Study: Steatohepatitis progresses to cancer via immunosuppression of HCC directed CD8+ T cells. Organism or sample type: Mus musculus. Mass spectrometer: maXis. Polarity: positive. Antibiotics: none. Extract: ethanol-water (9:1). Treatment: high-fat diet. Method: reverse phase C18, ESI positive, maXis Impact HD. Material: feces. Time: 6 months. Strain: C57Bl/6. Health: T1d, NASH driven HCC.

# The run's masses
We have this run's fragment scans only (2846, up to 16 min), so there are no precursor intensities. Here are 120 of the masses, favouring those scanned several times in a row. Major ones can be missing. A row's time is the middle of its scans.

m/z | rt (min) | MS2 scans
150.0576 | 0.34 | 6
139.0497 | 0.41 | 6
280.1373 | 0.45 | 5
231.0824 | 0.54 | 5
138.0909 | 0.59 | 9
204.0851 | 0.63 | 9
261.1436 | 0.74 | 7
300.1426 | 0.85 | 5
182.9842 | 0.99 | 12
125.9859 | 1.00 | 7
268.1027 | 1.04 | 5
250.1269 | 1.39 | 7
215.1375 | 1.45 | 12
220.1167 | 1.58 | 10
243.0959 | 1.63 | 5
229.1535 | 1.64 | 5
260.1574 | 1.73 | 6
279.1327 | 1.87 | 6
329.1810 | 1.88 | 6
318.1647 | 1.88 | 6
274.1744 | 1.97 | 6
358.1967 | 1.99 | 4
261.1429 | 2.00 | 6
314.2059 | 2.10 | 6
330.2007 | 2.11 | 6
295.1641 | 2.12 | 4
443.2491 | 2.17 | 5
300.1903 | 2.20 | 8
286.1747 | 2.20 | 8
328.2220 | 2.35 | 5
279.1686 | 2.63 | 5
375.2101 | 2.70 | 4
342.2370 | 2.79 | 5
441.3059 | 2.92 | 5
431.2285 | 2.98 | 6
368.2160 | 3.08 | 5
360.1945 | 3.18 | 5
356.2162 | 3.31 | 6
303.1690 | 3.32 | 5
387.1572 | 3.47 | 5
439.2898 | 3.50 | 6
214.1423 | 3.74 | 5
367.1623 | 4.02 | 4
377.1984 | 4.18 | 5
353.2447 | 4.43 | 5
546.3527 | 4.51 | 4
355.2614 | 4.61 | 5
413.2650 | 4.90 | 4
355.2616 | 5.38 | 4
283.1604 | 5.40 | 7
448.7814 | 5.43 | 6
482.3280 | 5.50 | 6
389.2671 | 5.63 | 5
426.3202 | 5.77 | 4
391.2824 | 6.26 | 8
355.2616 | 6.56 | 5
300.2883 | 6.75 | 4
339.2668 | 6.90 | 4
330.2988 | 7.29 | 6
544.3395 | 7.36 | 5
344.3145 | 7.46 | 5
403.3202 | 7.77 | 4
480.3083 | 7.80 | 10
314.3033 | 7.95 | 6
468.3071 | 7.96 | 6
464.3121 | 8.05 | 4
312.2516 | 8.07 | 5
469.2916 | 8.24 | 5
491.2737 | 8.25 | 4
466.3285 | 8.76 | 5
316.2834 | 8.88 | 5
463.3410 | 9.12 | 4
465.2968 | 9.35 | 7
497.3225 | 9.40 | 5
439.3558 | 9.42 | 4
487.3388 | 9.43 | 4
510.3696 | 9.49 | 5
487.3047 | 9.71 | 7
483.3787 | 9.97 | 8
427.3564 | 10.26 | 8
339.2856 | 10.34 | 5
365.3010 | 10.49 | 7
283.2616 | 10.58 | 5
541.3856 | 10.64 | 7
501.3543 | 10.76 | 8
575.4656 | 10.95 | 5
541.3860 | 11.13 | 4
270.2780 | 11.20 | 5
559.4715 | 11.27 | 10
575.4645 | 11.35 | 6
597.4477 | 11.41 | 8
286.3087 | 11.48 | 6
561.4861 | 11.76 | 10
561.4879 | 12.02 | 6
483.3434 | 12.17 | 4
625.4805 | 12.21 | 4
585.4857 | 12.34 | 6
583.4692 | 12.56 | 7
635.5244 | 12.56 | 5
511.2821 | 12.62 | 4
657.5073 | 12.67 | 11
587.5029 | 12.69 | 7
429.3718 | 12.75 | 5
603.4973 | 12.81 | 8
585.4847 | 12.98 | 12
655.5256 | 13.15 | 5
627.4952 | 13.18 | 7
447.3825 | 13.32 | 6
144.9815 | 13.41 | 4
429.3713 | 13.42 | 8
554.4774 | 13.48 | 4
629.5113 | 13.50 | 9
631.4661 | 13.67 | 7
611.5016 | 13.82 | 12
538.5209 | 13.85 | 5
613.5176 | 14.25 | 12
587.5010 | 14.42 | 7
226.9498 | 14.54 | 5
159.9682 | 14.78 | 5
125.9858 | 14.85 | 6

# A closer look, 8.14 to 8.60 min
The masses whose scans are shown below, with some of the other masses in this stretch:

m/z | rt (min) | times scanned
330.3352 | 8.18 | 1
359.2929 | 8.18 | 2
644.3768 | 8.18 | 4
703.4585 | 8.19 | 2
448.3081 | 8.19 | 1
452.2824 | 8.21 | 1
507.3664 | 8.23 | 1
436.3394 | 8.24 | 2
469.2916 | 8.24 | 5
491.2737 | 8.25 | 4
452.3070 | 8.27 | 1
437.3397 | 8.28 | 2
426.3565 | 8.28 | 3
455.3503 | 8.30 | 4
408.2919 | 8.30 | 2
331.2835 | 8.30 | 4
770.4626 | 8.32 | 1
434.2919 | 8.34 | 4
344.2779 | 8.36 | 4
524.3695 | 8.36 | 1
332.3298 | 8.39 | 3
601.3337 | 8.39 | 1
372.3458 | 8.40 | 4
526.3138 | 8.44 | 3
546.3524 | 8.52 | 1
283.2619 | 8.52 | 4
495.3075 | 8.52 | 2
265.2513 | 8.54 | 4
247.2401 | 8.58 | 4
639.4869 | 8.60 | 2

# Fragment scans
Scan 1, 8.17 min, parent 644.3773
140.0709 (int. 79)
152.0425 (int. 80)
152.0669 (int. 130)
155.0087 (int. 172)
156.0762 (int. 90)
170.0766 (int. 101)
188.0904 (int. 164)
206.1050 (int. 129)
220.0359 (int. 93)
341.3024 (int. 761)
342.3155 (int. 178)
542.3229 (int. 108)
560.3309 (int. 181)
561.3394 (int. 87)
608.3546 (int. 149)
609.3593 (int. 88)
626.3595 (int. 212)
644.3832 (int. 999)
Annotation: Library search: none. No formula scored well. Precursor loses 2 H2O to 608.3546. Small ions: 140.0709 C7H10NO2+.

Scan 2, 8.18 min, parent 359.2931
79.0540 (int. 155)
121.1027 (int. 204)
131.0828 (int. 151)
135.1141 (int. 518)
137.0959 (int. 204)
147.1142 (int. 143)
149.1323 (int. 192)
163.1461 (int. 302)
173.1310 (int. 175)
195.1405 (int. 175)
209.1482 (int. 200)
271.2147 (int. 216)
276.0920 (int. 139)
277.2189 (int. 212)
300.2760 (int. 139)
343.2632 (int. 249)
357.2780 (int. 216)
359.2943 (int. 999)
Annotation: Ion formula probably C24H39O2+.

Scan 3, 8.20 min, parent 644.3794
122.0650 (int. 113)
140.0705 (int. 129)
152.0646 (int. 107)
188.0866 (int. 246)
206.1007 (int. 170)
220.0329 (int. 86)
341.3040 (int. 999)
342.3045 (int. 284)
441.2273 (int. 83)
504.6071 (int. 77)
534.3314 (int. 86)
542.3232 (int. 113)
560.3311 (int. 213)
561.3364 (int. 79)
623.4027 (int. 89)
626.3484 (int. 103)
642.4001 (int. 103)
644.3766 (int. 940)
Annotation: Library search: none. No formula scored well.

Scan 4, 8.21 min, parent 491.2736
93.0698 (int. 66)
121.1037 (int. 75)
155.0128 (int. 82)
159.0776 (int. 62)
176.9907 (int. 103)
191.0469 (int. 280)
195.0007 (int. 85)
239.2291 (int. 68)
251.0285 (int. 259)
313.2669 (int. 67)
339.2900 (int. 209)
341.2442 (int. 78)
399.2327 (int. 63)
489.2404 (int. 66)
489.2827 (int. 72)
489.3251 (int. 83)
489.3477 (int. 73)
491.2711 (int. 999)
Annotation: Ion formula probably C22H45NaO8P+. This scan alone may not settle the call.

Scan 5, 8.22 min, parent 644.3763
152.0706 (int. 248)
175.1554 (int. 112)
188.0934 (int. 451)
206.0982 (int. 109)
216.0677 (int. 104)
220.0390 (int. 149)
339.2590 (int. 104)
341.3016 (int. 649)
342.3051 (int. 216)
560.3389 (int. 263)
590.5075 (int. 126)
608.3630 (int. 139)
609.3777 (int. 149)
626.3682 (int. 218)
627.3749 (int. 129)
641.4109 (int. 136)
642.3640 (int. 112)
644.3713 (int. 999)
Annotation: Ion formula probably C29H59NO12P+. This scan alone may not settle the call.

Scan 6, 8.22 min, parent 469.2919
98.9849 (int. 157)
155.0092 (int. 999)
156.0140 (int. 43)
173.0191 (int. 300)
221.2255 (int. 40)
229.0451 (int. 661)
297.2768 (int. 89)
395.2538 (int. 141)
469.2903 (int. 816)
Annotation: Lipid LPG O-16:1 (C22H45O8P, [M+H]+); chains and positions are not fixed. Confidence 0.94.

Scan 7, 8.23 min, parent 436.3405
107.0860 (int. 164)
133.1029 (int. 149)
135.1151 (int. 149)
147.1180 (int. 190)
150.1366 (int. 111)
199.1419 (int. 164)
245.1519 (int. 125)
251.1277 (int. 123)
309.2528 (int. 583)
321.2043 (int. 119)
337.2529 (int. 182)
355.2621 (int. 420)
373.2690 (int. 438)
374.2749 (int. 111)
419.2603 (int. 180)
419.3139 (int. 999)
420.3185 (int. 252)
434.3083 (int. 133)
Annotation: Ion formula C26H46NO4+; adduct and structure open. This scan alone may not settle the call. Some main peaks are unassigned, so the spectrum may be mixed.

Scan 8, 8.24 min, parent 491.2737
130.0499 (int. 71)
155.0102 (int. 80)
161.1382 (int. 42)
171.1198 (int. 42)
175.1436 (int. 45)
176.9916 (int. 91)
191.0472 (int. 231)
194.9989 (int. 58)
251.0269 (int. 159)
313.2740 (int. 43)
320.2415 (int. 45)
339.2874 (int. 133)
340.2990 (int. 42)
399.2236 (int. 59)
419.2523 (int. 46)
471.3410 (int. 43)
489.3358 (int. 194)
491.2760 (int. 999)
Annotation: Appears at about the same time as scan 6, and the two masses fit one molecule, C22H45O8P, as [M+H]+ there and [M+Na]+ here. That would make the ion C22H45NaO8P+.

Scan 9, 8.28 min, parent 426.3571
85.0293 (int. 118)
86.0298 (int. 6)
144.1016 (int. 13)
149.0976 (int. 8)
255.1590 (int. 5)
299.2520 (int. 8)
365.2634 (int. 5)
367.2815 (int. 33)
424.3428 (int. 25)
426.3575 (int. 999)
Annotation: [M+H]+ of CAR 18:1, C25H47NO4 (rule-based lipid annotation).

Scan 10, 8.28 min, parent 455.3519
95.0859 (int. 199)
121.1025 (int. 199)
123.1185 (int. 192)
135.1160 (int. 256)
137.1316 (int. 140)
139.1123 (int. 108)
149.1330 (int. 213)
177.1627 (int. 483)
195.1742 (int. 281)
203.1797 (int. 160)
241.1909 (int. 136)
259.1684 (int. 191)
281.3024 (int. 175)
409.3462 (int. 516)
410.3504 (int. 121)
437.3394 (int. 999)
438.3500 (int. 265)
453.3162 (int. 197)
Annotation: [M+H]+ of C30H46O3; a weak lead is Betulonic acid, C=C(C)C1CCC2(C(=O)O)CCC3(C)C(CCC4C5(C)CCC(=O)C(C)(C)C5CCC43C)C12 or something close to it. Confidence 0.50.
Ranked candidates:
Betulonic acid, C=C(C)C1CCC2(C(=O)O)CCC3(C)C(CCC4C5(C)CCC(=O)C(C)(C)C5CCC43C)C12 as [M+H]+: 0.48
3alpha-hydroxyolean-11,13(18)-dien-28-oic acid, CC1(C)CCC2(C(=O)O)CCC3(C)C(=C2C1)C=CC1C2(C)CCC(O)C(C)(C)C2CCC13C as [M+H]+: 0.18
alphitolic acid, C=C(C)C1CCC2(C(=O)O)CCC3(C)C(CCC4C5(C)CC(O)C(O)C(C)(C)C5CCC43C)C12 as [M+H-H2O]+: 0.06
3-Hydroxy-11-ursen-28,13-olide, CC1CCC23CCC4(C)C5(C)CCC6C(C)(C)C(O)CCC6(C)C5C=CC4(OC2=O)C3C1C as [M+H]+: 0.04
none of these: 0.24

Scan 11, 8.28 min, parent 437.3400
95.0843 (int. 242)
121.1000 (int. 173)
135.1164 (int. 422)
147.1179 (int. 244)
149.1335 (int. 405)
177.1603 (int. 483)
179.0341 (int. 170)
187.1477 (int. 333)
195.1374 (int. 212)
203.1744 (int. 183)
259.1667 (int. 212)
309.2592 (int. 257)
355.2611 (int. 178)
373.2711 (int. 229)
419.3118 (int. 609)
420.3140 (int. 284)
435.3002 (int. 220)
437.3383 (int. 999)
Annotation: Ion formula probably C30H45O2+.

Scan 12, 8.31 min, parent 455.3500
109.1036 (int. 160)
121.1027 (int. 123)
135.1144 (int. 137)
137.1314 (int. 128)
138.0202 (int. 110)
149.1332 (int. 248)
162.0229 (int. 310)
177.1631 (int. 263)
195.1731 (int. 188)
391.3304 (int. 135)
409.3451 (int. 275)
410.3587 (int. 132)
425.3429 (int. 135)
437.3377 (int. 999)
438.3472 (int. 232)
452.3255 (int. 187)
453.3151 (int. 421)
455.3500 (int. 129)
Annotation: Ion formula C30H47O3+; adduct and structure open. Confidence 1.00.

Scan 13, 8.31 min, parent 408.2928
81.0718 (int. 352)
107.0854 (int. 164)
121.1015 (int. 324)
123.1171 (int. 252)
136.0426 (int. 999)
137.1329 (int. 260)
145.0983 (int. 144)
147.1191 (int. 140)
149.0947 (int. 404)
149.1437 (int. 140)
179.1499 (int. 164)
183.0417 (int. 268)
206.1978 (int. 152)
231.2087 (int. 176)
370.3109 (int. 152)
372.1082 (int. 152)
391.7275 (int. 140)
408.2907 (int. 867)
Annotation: Ion formula probably C24H42NO2S+. This scan alone may not settle the call.

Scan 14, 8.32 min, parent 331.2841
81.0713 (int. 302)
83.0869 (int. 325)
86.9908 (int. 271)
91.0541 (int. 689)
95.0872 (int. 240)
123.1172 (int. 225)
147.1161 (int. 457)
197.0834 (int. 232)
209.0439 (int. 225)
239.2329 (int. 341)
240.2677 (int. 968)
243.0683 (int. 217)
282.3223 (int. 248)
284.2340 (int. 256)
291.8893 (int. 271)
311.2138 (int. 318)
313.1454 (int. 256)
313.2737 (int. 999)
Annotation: Ion formula probably C19H39O4+. Some main peaks are unassigned, so the spectrum may be mixed.

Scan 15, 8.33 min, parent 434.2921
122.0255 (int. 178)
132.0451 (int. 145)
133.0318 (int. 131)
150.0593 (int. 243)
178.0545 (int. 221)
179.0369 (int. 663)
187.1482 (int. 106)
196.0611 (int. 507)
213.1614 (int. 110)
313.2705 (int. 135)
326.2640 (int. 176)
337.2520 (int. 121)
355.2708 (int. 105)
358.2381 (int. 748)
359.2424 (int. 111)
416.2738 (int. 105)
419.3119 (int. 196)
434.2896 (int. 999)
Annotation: [M+H]+ of C22H43NO5S; a weak lead is CCCCCCCCCCCCCCCC(=O)NC(CSCC(O)CO)C(=O)O or something close to it. Confidence 0.56. Class: Carboxylic acids and derivatives.

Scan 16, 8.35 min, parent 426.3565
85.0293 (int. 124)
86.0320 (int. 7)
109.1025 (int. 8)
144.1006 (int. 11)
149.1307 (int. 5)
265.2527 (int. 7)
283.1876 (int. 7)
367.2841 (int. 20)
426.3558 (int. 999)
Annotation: C25H47NO4, seen as [M+H]+: CAR 18:1.

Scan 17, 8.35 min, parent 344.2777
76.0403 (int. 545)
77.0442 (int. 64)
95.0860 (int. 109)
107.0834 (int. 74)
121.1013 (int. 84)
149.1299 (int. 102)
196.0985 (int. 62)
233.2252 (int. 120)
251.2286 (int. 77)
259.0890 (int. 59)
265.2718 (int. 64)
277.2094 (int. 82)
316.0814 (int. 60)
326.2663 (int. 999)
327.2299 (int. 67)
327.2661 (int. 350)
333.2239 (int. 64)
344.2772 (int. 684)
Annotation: Ion formula C19H38NO4+; adduct and structure open. Confidence 1.00.

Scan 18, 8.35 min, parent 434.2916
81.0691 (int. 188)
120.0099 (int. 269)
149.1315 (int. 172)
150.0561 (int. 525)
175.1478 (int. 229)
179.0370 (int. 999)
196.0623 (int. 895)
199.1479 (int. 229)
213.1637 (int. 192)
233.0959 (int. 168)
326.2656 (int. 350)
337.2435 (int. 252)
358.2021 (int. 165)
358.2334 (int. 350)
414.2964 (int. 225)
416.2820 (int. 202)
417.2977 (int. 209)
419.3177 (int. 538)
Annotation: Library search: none. No formula scored well. Precursor loses H2O to 416.2820. Small ions: 149.1315 C11H17+, 81.0691 C6H9+.

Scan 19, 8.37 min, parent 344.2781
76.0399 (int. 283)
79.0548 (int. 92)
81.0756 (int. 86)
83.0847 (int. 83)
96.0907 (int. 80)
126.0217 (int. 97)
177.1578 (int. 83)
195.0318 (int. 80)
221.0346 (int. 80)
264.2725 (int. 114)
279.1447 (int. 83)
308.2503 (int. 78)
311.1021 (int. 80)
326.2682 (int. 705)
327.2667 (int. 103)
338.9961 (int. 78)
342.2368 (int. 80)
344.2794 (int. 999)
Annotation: Ion formula C19H38NO4+; adduct and structure open.

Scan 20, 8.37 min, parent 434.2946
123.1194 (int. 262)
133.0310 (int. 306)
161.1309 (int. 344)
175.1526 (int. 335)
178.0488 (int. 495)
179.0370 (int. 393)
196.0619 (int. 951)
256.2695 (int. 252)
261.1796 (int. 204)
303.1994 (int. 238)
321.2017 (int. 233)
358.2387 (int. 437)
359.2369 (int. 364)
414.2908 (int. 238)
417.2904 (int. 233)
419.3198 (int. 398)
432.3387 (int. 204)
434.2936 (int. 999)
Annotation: Ion formula probably C22H44NO5S+. This scan alone may not settle the call.

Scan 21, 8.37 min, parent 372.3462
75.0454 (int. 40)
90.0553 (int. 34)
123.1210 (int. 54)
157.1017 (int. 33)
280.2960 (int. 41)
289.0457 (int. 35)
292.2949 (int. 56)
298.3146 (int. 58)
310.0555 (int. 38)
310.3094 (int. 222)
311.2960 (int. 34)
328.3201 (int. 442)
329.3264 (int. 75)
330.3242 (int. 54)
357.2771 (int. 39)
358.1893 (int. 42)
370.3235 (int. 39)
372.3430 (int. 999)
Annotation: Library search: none. Ranked ion formulas (unconfirmed): C22H46NO3+ 0.46. Small ions: 157.1017 C12H13+, 90.0553 C3H8NO2+.

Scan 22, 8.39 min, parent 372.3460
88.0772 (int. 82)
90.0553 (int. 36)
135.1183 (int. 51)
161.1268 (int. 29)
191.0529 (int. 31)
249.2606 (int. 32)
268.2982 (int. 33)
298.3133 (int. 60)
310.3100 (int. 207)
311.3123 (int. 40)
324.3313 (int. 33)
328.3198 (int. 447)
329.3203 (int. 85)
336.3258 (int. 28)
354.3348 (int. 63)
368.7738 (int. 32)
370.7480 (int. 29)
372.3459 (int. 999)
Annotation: Ion formula C22H46NO3+; adduct and structure open. Confidence 0.94.

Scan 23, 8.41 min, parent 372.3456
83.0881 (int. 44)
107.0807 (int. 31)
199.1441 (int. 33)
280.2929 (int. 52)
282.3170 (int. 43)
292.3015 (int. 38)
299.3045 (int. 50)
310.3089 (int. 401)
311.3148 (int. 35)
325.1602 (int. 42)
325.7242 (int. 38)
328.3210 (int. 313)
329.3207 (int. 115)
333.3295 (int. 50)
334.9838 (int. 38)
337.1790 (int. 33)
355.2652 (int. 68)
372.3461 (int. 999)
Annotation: Ion formula C22H46NO3+; adduct and structure open. Confidence 0.96.

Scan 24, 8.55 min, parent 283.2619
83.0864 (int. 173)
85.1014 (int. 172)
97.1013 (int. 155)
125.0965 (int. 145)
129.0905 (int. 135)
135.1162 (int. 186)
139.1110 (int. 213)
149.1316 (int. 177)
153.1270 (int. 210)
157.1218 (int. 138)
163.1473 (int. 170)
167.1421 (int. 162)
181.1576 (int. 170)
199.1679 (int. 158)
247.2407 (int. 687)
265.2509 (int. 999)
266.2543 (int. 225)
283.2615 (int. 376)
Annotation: Ion formula C18H35O2+; adduct and structure open. Confidence 1.00.

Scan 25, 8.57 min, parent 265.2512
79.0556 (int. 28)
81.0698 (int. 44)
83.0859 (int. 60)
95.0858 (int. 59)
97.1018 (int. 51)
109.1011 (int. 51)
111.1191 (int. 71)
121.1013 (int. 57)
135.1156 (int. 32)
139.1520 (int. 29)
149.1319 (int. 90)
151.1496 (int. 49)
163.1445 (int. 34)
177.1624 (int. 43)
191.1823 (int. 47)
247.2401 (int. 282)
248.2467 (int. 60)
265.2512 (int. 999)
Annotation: Ion formula C18H33O+; adduct and structure open. Confidence 1.00. Class: Fatty Acyls.

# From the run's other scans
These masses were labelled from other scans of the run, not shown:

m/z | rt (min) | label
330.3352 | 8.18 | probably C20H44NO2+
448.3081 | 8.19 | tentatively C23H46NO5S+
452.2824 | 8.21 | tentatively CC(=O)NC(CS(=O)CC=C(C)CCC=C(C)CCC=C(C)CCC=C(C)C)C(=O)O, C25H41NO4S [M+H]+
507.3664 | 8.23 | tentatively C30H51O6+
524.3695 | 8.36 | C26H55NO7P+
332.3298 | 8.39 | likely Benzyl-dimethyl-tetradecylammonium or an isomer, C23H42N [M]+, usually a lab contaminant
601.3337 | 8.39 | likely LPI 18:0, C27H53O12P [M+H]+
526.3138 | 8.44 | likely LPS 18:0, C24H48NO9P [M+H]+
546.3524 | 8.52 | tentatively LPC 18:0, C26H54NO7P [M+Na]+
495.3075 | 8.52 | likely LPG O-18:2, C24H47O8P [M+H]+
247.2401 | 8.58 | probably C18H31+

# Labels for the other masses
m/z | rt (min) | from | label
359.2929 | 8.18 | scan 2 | tentatively C24H39O2+
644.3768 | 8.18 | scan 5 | tentatively C29H59NO12P+
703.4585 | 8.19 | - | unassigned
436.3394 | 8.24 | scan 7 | probably C26H46NO4+ (the spectrum may be mixed)
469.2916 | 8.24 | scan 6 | LPG O-16:1, C22H45O8P [M+H]+
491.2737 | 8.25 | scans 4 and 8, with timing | probably [M+Na]+ of the molecule that gives 469.2916 (LPG O-16:1)
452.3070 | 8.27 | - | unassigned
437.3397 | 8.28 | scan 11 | tentatively C30H45O2+
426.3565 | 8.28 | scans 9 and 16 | CAR 18:1, C25H47NO4 [M+H]+
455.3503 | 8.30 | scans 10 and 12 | tentatively Betulonic acid or an isomer, C30H46O3 [M+H]+
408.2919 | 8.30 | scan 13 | tentatively C24H42NO2S+
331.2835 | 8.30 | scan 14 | tentatively C19H39O4+ (the spectrum may be mixed)
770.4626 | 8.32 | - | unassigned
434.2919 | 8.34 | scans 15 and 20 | tentatively CCCCCCCCCCCCCCCC(=O)NC(CSCC(O)CO)C(=O)O or an isomer, C22H43NO5S [M+H]+
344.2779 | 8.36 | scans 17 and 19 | C19H38NO4+
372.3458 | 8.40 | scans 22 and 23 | C22H46NO3+
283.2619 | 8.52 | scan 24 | C18H35O2+
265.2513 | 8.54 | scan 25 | C18H33O+
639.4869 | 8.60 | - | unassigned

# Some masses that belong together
- At 8.24 min, 2 masses probably come from one molecule, LPG O-16:1 (C22H45O8P): 469.2916 [M+H]+ and 491.2737 [M+Na]+.